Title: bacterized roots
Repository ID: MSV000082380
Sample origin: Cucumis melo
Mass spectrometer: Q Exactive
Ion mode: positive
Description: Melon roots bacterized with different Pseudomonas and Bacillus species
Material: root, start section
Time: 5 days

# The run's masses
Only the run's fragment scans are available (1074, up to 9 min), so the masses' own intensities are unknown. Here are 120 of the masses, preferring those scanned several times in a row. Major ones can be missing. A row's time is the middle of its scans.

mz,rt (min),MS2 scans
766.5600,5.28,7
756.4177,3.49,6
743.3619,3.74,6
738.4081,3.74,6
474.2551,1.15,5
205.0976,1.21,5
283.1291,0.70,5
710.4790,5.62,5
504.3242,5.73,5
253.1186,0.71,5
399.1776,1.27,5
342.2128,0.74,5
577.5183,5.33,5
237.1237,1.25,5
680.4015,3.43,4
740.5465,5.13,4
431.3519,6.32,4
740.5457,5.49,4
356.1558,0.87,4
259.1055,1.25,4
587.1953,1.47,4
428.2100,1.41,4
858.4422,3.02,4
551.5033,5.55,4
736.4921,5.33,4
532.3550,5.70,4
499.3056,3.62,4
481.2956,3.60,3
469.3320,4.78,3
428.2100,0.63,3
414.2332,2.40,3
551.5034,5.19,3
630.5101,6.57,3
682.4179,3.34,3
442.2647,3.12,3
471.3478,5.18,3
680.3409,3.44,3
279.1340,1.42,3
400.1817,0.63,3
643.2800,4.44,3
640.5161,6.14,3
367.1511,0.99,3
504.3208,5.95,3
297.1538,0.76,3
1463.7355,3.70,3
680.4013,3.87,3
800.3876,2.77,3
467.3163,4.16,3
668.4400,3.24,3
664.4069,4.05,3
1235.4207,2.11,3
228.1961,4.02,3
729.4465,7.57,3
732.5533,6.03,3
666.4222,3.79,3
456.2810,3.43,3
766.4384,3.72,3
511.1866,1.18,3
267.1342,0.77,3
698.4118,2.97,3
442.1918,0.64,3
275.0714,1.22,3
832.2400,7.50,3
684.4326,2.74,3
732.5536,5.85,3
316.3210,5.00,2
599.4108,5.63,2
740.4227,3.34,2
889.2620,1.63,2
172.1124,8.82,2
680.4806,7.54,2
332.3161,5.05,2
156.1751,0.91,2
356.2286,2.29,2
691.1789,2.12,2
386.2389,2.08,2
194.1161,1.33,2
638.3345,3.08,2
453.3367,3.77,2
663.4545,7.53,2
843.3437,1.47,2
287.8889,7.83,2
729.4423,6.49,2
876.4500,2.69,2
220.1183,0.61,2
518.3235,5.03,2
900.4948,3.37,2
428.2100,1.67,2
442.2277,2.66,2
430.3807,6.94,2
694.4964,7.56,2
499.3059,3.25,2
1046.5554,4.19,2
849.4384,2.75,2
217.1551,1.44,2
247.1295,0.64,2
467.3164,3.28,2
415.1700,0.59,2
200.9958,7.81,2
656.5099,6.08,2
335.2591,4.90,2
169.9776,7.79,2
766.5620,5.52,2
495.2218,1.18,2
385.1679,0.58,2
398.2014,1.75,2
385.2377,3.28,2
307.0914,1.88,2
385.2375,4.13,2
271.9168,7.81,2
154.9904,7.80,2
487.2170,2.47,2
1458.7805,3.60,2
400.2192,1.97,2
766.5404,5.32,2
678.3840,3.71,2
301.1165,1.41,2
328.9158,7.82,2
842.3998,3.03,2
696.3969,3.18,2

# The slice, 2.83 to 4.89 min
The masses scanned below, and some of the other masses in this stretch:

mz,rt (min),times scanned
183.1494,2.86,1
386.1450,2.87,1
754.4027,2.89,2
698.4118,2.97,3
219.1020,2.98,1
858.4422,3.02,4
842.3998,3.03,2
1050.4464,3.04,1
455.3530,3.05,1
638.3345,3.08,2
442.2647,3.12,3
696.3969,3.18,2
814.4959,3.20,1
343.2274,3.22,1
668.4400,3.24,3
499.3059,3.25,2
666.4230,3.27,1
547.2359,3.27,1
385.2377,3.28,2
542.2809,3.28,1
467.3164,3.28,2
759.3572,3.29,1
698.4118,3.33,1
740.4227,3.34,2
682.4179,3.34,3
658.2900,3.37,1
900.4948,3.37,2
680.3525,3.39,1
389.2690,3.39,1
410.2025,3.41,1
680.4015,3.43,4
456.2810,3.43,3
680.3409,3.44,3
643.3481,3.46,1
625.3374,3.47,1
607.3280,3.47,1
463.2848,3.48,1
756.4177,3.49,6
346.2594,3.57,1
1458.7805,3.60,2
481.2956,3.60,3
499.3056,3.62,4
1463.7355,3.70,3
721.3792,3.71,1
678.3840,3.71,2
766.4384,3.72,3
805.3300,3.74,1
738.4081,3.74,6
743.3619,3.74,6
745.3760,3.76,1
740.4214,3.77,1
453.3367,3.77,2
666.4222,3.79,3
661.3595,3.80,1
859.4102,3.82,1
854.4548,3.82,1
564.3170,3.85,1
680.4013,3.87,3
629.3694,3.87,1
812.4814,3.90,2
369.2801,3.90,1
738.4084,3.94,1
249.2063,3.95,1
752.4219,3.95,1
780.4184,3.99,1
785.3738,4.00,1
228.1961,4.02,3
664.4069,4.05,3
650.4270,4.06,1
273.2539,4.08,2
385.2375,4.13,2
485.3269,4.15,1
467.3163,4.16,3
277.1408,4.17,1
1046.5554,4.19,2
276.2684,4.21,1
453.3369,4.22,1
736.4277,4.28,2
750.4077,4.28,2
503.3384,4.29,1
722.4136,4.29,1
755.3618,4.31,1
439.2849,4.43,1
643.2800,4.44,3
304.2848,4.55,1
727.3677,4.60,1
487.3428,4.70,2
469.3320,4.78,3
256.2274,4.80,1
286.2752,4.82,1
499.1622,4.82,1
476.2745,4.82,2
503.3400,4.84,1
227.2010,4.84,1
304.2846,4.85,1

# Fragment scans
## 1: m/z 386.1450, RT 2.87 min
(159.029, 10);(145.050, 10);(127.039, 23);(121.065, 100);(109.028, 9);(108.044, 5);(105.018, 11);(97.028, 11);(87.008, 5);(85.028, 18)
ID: Likely formula C17H20O9 ([M+NH4]+, ion C17H24NO9+).
Peak assignments:
159.029 = C6H7O5+
145.050 = C6H9O4+
127.039 = C6H7O3+
121.065 = C8H9O+
109.028 = C6H5O2+
105.018 = C3H5O4+
97.028 = C5H5O2+
87.008 = C3H3O3+
85.028 = C4H5O2+
Candidates for C17H20O9 [M+NH4]+, with the chance of each:
C=Cc1ccc(OC2OC(COC(=O)CC(=O)O)C(O)C(O)C2O)cc1 (in silico) (0.22)
not listed (0.78)

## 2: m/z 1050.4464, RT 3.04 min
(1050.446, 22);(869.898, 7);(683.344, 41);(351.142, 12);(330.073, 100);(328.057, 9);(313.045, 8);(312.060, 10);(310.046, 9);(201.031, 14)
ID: Tentative composition C48H73N3NaO19S+. Another ion of the same compound would help confirm this.

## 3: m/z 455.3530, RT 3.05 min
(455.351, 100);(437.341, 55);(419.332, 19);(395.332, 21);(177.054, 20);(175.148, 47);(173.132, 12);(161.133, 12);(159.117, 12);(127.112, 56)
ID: Composition C30H47O3+; not identified further.
Peak assignments:
455.351 = precursor
437.341 = C30H45O2+ (H2O lost)
419.332 = C30H43O+ (2 H2O lost)
395.332 = C28H43O+ (C2H4O2 lost)
177.054 = C10H9O3+
175.148 = C13H19+
173.132 = C13H17+
161.133 = C12H17+
159.117 = C12H15+
127.112 = C8H15O+

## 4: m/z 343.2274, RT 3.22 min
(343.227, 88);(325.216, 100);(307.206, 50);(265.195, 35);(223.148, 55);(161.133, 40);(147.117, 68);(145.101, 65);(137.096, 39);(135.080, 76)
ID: Composition C22H31O3+; not identified further. Possibly formed in the source.
Peak assignments:
343.227 = precursor
325.216 = C22H29O2+ (H2O lost)
307.206 = C22H27O+ (2 H2O lost)
265.195 = C20H25+ (C2H6O3 lost)
223.148 = C17H19+
161.133 = C12H17+
147.117 = C11H15+
145.101 = C11H13+
137.096 = C9H13O+
135.080 = C9H11O+

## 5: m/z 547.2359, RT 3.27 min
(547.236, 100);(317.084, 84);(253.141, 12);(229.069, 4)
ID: Likely formula C23H40O13 ([M+Na]+, ion C23H40NaO13+). Another ion of the same compound would help confirm this.
Peak assignments:
547.236 = precursor
317.084 = C11H18NaO9+
253.141 = C12H22NaO4+
229.069 = C8H14NaO6+

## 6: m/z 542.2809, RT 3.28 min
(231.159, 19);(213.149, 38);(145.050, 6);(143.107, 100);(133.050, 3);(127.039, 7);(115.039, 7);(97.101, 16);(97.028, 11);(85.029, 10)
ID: Elutes with scan 5, and the two masses fit one molecule, C23H40O13, as [M+Na]+ there and [M+NH4]+ here. That would make the ion C23H44NO13+.
Peak assignments:
231.159 = C12H23O4+
213.149 = C12H21O3+
145.050 = C6H9O4+
143.107 = C8H15O2+
127.039 = C6H7O3+
115.039 = C5H7O3+
97.101 = C7H13+
97.028 = C5H5O2+
85.029 = C4H5O2+

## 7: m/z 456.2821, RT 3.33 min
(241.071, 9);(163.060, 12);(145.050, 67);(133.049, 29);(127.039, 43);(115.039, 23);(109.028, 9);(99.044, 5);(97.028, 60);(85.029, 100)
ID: [M+NH4]+ of C20H38O10; a weak lead is CCCCCCCCOC1OC(COC2OC(C)C(O)C(O)C2O)C(O)C(O)C1O or something close to it. Class: Fatty Acyls.
Peak assignments:
241.071 = C11H13O6+
163.060 = C6H11O5+
145.050 = C6H9O4+
133.049 = C5H9O4+
127.039 = C6H7O3+
115.039 = C5H7O3+
109.028 = C6H5O2+
99.044 = C5H7O2+
97.028 = C5H5O2+
85.029 = C4H5O2+

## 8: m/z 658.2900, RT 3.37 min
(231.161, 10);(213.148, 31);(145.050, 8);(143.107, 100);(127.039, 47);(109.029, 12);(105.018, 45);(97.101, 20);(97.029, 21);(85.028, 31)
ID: By mass alone: 127.039 C6H7O3+, 109.029 C6H5O2+, 105.018 C3H5O4+, 97.101 C7H13+, 97.029 C5H5O2+, 85.028 C4H5O2+.

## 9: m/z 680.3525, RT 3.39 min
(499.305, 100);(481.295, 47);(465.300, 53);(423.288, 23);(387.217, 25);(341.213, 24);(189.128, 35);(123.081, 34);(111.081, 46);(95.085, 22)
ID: By mass alone: 123.081 C8H11O+, 111.081 C7H11O+, 95.085 C7H11+.

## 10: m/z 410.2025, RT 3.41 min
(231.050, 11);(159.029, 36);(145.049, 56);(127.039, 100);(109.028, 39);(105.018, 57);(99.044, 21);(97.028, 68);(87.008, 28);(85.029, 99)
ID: Likely formula C17H28O10 ([M+NH4]+, ion C17H32NO10+).
Peak assignments:
159.029 = C6H7O5+
145.049 = C6H9O4+
127.039 = C6H7O3+
109.028 = C6H5O2+
105.018 = C3H5O4+
99.044 = C5H7O2+
97.028 = C5H5O2+
87.008 = C3H3O3+
85.029 = C4H5O2+
Candidates for C17H28O10 [M+NH4]+, with the chance of each:
CCCCCCCC(=O)OC1OC(COC(=O)CC(=O)O)C(O)C(O)C1O (in silico) (0.19)
not listed (0.81)

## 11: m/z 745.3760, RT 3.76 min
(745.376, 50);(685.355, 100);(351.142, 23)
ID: Composition C38H58NaO13+; not identified further.
Peak assignments:
745.376 = precursor
685.355 = C36H54NaO11+ (C2H4O2 lost)
351.142 = C16H24NaO7+
Candidates for C38H58O13 [M+Na]+, with the chance of each:
Arvenin II, CC(=O)OC(C)(C)CCC(=O)C(C)(O)C1C(O)CC2(C)C3CC=C4C(CC(OC5OC(CO)C(O)C(O)C5O)C(=O)C4(C)C)C3(C)C(=O)CC12C (0.18)
not listed (0.82)

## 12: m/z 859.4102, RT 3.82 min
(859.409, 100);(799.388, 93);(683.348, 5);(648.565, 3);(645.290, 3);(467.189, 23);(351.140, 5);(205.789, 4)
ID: Composition C43H64NaO16+; not identified further.
Peak assignments:
859.409 = precursor
799.388 = C41H60NaO14+ (C2H4O2 lost)

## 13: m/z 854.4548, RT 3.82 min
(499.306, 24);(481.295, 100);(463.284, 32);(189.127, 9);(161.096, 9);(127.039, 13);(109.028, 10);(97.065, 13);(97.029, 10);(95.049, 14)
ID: Likely formula C43H64O16 ([M+NH4]+, ion C43H68NO16+). Class: Steroids and steroid derivatives.
Peak assignments:
499.306 = C30H43O6+
481.295 = C30H41O5+
463.284 = C30H39O4+
189.127 = C13H17O+
161.096 = C11H13O+
127.039 = C6H7O3+
109.028 = C6H5O2+
97.065 = C6H9O+
97.029 = C5H5O2+
95.049 = C6H7O+

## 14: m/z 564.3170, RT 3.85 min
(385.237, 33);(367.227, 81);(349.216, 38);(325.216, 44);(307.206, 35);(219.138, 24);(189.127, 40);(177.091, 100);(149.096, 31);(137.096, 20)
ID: Likely formula C30H42O9 ([M+NH4]+, ion C30H46NO9+).
Peak assignments:
385.237 = C24H33O4+
367.227 = C24H31O3+
325.216 = C22H29O2+
307.206 = C22H27O+
219.138 = C14H19O2+
189.127 = C13H17O+
177.091 = C11H13O2+
149.096 = C10H13O+
137.096 = C9H13O+

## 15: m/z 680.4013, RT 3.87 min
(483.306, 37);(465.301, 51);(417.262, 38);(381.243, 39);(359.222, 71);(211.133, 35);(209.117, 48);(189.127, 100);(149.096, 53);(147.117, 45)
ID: Composition C36H58NO11+; not identified further. Class: Steroids and steroid derivatives.
Peak assignments:
417.262 = C25H37O5+
381.243 = C25H33O3+
359.222 = C22H31O4+
211.133 = C12H19O3+
209.117 = C12H17O3+
189.127 = C13H17O+
149.096 = C10H13O+
147.117 = C11H15+

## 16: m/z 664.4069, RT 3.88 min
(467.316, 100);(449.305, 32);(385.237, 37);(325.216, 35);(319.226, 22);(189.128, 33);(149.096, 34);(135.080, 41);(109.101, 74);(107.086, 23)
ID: Likely formula C36H54O10 ([M+NH4]+, ion C36H58NO10+). Class: Steroids and steroid derivatives.
Peak assignments:
467.316 = C30H43O4+
385.237 = C24H33O4+
325.216 = C22H29O2+
319.226 = C20H31O3+
189.128 = C13H17O+
149.096 = C10H13O+
135.080 = C9H11O+
109.101 = C8H13+
107.086 = C8H11+
Candidates for C36H54O10 [M+NH4]+, with the chance of each:
CC(C)=CC1CC(C)(O)C2C(CC3(C)C4CC=C5C(CC(OC6OC(CO)C(O)C(O)C6O)C(=O)C5(C)C)C4(C)C(=O)CC23C)O1 (in silico) (0.12)
not listed (0.88)

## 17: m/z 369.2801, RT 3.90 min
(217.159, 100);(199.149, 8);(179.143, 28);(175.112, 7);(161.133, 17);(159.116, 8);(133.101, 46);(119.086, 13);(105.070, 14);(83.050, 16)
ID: Formula only (level 4): ion C25H37O2+; adduct uncertain.
Peak assignments:
217.159 = C15H21O+
199.149 = C15H19+
179.143 = C12H19O+
175.112 = C12H15O+
161.133 = C12H17+
159.116 = C12H15+
133.101 = C10H13+
119.086 = C9H11+
105.070 = C8H9+
83.050 = C5H7O+

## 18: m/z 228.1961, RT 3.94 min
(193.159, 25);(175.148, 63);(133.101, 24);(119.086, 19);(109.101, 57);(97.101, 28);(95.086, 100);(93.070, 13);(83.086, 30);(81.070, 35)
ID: Composition C13H26NO2+; not identified further. Class: Fatty Acyls.
Peak assignments:
193.159 = C13H21O+ (H2O + NH3 lost)
175.148 = C13H19+ (2 H2O + NH3 lost)
133.101 = C10H13+
119.086 = C9H11+
109.101 = C8H13+
97.101 = C7H13+
95.086 = C7H11+
93.070 = C7H9+
83.086 = C6H11+
81.070 = C6H9+

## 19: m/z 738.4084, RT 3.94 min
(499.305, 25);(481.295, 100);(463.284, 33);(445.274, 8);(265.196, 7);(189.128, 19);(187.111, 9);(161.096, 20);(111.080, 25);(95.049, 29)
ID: C38H56O13, [M+NH4]+: Cucurbitacin B 2-O-beta-D-glucoside or an isomer (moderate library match). CC(=O)OC(C)(C)C=CC(=O)C(C)(O)C1C(O)CC2(C)C3CC=C4C(CC(OC5OC(CO)C(O)C(O)C5O)C(=O)C4(C)C)C3(C)C(=O)CC12C. (Steroids and steroid derivatives).
Peak assignments:
499.305 = C30H43O6+
481.295 = C30H41O5+
265.196 = C20H25+
189.128 = C13H17O+
161.096 = C11H13O+
111.080 = C7H11O+
95.049 = C6H7O+

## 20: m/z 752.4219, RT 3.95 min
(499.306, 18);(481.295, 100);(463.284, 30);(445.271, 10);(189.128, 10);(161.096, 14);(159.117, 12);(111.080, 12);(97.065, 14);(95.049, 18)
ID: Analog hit: Cucurbitacin B 2-O-beta-D-glucoside | CC(=O)OC(C)(C)C=CC(=O)C(C)(O)C1C(O)CC2(C)C3CC=C4C(CC(OC5OC(CO)C(O)C(O)C5O)C(=O)C4(C)C)C3(C)C(=O)CC12C | [M+NH4]+ | delta +14.0157 | +CH2. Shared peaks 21, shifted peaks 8. Likely C39H58O13, observed as [M+NH4]+. The scaffold is a hypothesis.
Peak assignments:
499.306 = C30H43O6+
481.295 = C30H41O5+
189.128 = C13H17O+
161.096 = C11H13O+
159.117 = C12H15+
111.080 = C7H11O+
97.065 = C6H9O+
95.049 = C6H7O+

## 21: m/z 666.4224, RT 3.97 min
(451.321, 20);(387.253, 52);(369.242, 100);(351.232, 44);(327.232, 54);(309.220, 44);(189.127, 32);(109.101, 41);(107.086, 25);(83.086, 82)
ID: Likely formula C36H56O10 ([M+NH4]+, ion C36H60NO10+). Class: Steroids and steroid derivatives.
Peak assignments:
387.253 = C24H35O4+
369.242 = C24H33O3+
351.232 = C24H31O2+
327.232 = C22H31O2+
189.127 = C13H17O+
109.101 = C8H13+
107.086 = C8H11+
83.086 = C6H11+

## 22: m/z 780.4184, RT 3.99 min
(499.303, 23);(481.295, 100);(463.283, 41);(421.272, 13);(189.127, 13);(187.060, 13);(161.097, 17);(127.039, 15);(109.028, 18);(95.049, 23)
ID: Likely formula C40H58O14 ([M+NH4]+, ion C40H62NO14+). Class: Steroids and steroid derivatives.
Peak assignments:
499.303 = C30H43O6+
481.295 = C30H41O5+
463.283 = C30H39O4+
189.127 = C13H17O+
187.060 = C8H11O5+
161.097 = C11H13O+
127.039 = C6H7O3+
109.028 = C6H5O2+
95.049 = C6H7O+
Candidates for C40H58O14 [M+NH4]+, with the chance of each:
CC(=O)OCC1OC(OC2CC3C(=CCC4C3(C)C(=O)CC3(C)C(C(C)(O)C(=O)C=CC(C)(C)OC(C)=O)C(O)CC43C)C(C)(C)C2=O)C(O)C(O)C1O (in silico) (0.19)
not listed (0.81)

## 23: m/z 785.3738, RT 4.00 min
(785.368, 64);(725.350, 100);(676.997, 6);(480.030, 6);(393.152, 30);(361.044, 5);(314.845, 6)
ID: Elutes with scan 22, and together they fit one molecule, C40H58O14, as [M+NH4]+ there and [M+Na]+ here. That would make the ion C40H58NaO14+.
Peak assignments:
785.368 = precursor
725.350 = C38H54NaO12+ (C2H4O2 lost)
393.152 = C18H26NaO8+

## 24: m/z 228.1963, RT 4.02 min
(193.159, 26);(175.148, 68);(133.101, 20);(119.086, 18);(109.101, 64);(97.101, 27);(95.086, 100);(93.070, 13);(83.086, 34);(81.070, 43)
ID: Composition C13H26NO2+; not identified further. Class: Fatty Acyls.
Peak assignments:
193.159 = C13H21O+ (H2O + NH3 lost)
175.148 = C13H19+ (2 H2O + NH3 lost)
133.101 = C10H13+
119.086 = C9H11+
109.101 = C8H13+
97.101 = C7H13+
95.086 = C7H11+
93.070 = C7H9+
83.086 = C6H11+
81.070 = C6H9+

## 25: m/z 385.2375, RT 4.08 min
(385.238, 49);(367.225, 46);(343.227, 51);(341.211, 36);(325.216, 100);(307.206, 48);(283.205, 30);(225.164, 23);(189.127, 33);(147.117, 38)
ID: Composition C24H33O4+; not identified further. Class: Steroids and steroid derivatives. Possibly formed in the source.
Peak assignments:
385.238 = precursor
367.225 = C24H31O3+ (H2O lost)
343.227 = C22H31O3+ (C2H2O lost)
341.211 = C22H29O3+ (C2H4O lost)
325.216 = C22H29O2+ (C2H4O2 lost)
307.206 = C22H27O+ (C2H6O3 lost)
283.205 = C20H27O+
225.164 = C17H21+
189.127 = C13H17O+
147.117 = C11H15+

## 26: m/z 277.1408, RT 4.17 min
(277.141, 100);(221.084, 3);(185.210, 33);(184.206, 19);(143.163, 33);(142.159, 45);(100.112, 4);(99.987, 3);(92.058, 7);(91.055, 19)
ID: By mass alone: 142.159 C9H20N+, 100.112 C6H14N+, 91.055 C7H7+. Often a marker: 91.055 (benzyl or tropylium); isomers are possible.

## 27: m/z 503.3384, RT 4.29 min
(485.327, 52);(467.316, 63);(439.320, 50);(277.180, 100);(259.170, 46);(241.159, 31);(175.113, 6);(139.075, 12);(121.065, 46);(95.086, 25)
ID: Composition C30H47O6+; not identified further.
Peak assignments:
485.327 = C30H45O5+ (H2O lost)
467.316 = C30H43O4+ (2 H2O lost)
439.320 = C29H43O3+ (CH2O2 + H2O lost)
277.180 = C17H25O3+
259.170 = C17H23O2+
241.159 = C17H21O+
175.113 = C12H15O+
139.075 = C8H11O2+
121.065 = C8H9O+
95.086 = C7H11+

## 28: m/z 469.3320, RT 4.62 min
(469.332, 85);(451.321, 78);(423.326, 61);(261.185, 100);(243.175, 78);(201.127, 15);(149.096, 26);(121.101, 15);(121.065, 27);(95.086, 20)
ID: Composition C30H45O4+; not identified further. Class: Prenol lipids.
Peak assignments:
469.332 = precursor
451.321 = C30H43O3+ (H2O lost)
423.326 = C29H43O2+ (CH2O2 lost)
261.185 = C17H25O2+
243.175 = C17H23O+
201.127 = C14H17O+
149.096 = C10H13O+
121.101 = C9H13+
121.065 = C8H9O+
95.086 = C7H11+

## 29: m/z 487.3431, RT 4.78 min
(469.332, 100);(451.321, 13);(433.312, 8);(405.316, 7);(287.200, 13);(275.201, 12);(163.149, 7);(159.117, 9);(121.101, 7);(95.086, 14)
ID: Composition C30H47O5+; not identified further.
Peak assignments:
469.332 = C30H45O4+ (H2O lost)
451.321 = C30H43O3+ (2 H2O lost)
433.312 = C30H41O2+ (3 H2O lost)
405.316 = C29H41O+
287.200 = C19H27O2+
275.201 = C18H27O2+
163.149 = C12H19+
159.117 = C12H15+
121.101 = C9H13+
95.086 = C7H11+

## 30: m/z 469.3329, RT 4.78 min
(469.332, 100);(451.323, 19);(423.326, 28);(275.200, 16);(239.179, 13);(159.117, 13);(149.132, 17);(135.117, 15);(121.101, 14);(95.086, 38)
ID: Composition C30H45O4+; not identified further.
Peak assignments:
469.332 = precursor
451.323 = C30H43O3+ (H2O lost)
423.326 = C29H43O2+ (CH2O2 lost)
275.200 = C18H27O2+
239.179 = C18H23+
159.117 = C12H15+
149.132 = C11H17+
135.117 = C10H15+
121.101 = C9H13+
95.086 = C7H11+

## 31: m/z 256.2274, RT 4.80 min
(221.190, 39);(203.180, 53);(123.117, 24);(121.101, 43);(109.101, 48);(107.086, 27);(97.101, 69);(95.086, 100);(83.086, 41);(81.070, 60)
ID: Composition C15H30NO2+; not identified further.
Peak assignments:
221.190 = C15H25O+ (H2O + NH3 lost)
203.180 = C15H23+ (2 H2O + NH3 lost)
123.117 = C9H15+
121.101 = C9H13+
109.101 = C8H13+
107.086 = C8H11+
97.101 = C7H13+
95.086 = C7H11+
83.086 = C6H11+
81.070 = C6H9+

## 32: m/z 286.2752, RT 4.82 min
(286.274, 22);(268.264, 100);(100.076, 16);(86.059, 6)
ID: Likely formula C17H35NO2 ([M+H]+, ion C17H36NO2+).
Peak assignments:
286.274 = precursor
268.264 = C17H34NO+ (H2O lost)
100.076 = C5H10NO+
86.059 = C4H8NO+

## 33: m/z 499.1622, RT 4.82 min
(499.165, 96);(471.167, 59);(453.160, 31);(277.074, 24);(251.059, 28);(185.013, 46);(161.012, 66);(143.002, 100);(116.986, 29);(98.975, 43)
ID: Mass differences fit CO to 471.167.

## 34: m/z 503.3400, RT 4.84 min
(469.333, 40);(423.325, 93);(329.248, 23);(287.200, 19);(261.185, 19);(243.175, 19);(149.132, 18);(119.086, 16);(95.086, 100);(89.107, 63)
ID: By mass alone: 149.132 C11H17+, 119.086 C9H11+, 95.086 C7H11+, 89.107 C4H13N2+.

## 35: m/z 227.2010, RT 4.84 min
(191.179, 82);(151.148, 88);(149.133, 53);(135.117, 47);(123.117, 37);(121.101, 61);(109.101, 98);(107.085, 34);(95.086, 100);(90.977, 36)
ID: Likely formula C14H26O2 ([M+H]+, ion C14H27O2+).
Peak assignments:
191.179 = C14H23+ (2 H2O lost)
151.148 = C11H19+ (C3H8O2 lost)
149.133 = C11H17+
123.117 = C9H15+
121.101 = C9H13+
109.101 = C8H13+
107.085 = C8H11+
95.086 = C7H11+

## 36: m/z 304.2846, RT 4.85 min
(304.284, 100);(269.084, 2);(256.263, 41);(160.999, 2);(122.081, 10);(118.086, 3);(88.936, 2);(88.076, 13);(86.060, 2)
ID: [M+H]+ of C17H37NO3; a weak lead is N,N-bis(2-hydroxyethyl)tridecan-1-amine oxide, CCCCCCCCCCCCC[N+]([O-])(CCO)CCO or something close to it.
Peak assignments:
304.284 = precursor
256.263 = C16H34NO+ (CH4O2 lost)
122.081 = C4H12NO3+
118.086 = C5H12NO2+
88.076 = C4H10NO+
86.060 = C4H8NO+

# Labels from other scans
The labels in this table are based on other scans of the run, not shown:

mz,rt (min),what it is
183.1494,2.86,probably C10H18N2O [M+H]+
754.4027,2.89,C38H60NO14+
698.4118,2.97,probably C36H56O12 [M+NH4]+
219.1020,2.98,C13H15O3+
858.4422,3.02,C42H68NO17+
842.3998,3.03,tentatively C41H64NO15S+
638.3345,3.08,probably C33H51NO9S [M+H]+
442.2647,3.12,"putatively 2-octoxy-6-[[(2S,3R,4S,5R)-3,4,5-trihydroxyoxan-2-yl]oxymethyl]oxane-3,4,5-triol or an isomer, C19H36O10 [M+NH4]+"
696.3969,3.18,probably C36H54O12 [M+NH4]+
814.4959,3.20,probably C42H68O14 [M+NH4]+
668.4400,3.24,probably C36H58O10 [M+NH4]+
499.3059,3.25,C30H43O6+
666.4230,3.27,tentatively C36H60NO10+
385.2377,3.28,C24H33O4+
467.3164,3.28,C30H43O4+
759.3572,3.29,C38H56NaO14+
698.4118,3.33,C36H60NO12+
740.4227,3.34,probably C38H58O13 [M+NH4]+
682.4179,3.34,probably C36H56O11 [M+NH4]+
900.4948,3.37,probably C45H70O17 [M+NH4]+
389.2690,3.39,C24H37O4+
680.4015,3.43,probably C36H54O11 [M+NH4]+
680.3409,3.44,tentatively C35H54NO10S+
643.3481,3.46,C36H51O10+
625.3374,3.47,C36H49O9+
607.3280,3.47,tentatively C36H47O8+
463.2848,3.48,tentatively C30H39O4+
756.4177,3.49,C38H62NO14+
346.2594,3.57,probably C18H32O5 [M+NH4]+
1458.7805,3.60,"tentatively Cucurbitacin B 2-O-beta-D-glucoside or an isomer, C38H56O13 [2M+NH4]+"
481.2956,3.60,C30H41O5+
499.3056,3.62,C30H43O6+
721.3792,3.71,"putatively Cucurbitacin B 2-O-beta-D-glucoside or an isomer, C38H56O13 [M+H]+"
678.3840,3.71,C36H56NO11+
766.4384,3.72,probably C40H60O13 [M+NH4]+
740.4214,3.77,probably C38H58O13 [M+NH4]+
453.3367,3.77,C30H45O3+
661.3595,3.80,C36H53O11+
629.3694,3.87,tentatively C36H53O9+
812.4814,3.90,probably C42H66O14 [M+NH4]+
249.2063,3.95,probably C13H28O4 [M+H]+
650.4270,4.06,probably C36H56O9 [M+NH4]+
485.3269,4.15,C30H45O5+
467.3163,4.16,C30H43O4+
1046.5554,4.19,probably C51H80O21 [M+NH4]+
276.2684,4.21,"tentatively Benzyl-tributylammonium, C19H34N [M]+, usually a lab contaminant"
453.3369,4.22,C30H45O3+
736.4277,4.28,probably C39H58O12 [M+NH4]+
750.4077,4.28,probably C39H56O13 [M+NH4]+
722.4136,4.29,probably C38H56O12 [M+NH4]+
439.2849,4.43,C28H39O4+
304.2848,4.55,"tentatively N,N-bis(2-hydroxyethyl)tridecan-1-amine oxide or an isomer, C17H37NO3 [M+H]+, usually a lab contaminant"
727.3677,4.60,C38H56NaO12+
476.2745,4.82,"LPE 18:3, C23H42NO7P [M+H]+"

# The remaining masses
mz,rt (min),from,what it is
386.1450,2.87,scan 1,probably C17H20O9 [M+NH4]+
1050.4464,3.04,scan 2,tentatively C48H73N3NaO19S+
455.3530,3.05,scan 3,C30H47O3+
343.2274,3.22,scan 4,C22H31O3+
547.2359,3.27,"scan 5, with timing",probably [M+Na]+ of the molecule that gives 542.2809 (C23H40O13)
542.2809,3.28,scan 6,probably C23H40O13 [M+NH4]+
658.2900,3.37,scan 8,not assigned
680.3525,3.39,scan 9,not assigned
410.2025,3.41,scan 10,probably C17H28O10 [M+NH4]+
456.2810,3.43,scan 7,"tentatively CCCCCCCCOC1OC(COC2OC(C)C(O)C(O)C2O)C(O)C(O)C1O or an isomer, C20H38O10 [M+NH4]+"
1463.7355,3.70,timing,probably [2M+Na]+ of the molecule that gives 721.3792 (putatively Cucurbitacin B 2-O-beta-D-glucoside or an isomer)
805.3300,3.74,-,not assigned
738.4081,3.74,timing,probably [M+NH4]+ of the molecule that gives 721.3792 (putatively Cucurbitacin B 2-O-beta-D-glucoside or an isomer)
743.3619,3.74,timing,probably [M+Na]+ of the molecule that gives 721.3792 (putatively Cucurbitacin B 2-O-beta-D-glucoside or an isomer)
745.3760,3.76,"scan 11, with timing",probably [M+Na]+ of the molecule that gives 740.4214 (C38H58O13)
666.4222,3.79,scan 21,probably C36H56O10 [M+NH4]+
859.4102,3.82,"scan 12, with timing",probably [M+Na]+ of the molecule that gives 854.4548 (C43H64O16)
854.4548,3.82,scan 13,probably C43H64O16 [M+NH4]+
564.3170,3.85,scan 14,probably C30H42O9 [M+NH4]+
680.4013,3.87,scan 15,C36H58NO11+
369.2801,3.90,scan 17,C25H37O2+
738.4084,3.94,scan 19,"tentatively Cucurbitacin B 2-O-beta-D-glucoside or an isomer, C38H56O13 [M+NH4]+"
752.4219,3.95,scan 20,probably C39H58O13 [M+NH4]+
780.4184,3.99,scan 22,probably C40H58O14 [M+NH4]+
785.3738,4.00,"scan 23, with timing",probably [M+Na]+ of the molecule that gives 780.4184 (C40H58O14)
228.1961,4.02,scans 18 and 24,C13H26NO2+
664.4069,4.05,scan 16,probably C36H54O10 [M+NH4]+
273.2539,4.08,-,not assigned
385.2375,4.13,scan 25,C24H33O4+
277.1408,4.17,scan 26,not assigned
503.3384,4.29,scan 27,C30H47O6+
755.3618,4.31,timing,probably [M+Na]+ of the molecule that gives 750.4077 (C39H56O13)
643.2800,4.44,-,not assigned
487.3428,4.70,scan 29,C30H47O5+
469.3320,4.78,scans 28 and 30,C30H45O4+
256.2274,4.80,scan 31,C15H30NO2+
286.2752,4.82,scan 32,probably C17H35NO2 [M+H]+
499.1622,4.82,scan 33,not assigned
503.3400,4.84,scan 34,not assigned
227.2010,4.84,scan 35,probably C14H26O2 [M+H]+
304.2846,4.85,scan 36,"tentatively N,N-bis(2-hydroxyethyl)tridecan-1-amine oxide or an isomer, C17H37NO3 [M+H]+, usually a lab contaminant"

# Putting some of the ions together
- At 3.28 min, 2 masses probably come from one molecule, C23H40O13: 542.2809 [M+NH4]+ and 547.2359 [M+Na]+.
- At 3.71 min, 4 masses probably come from one molecule, putatively Cucurbitacin B 2-O-beta-D-glucoside or an isomer (C38H56O13): 721.3792 [M+H]+, 743.3619 [M+Na]+, 738.4081 [M+NH4]+ and 1463.7355 [2M+Na]+.
- At 3.77 min, 2 masses probably come from one molecule, C38H58O13: 740.4214 [M+NH4]+ and 745.3760 [M+Na]+.
- At 3.82 min, 2 masses probably come from one molecule, C43H64O16: 854.4548 [M+NH4]+ and 859.4102 [M+Na]+.
- At 3.99 min, 2 masses probably come from one molecule, C40H58O14: 780.4184 [M+NH4]+ and 785.3738 [M+Na]+.
- At 4.28 min, 2 masses probably come from one molecule, C39H56O13: 750.4077 [M+NH4]+ and 755.3618 [M+Na]+.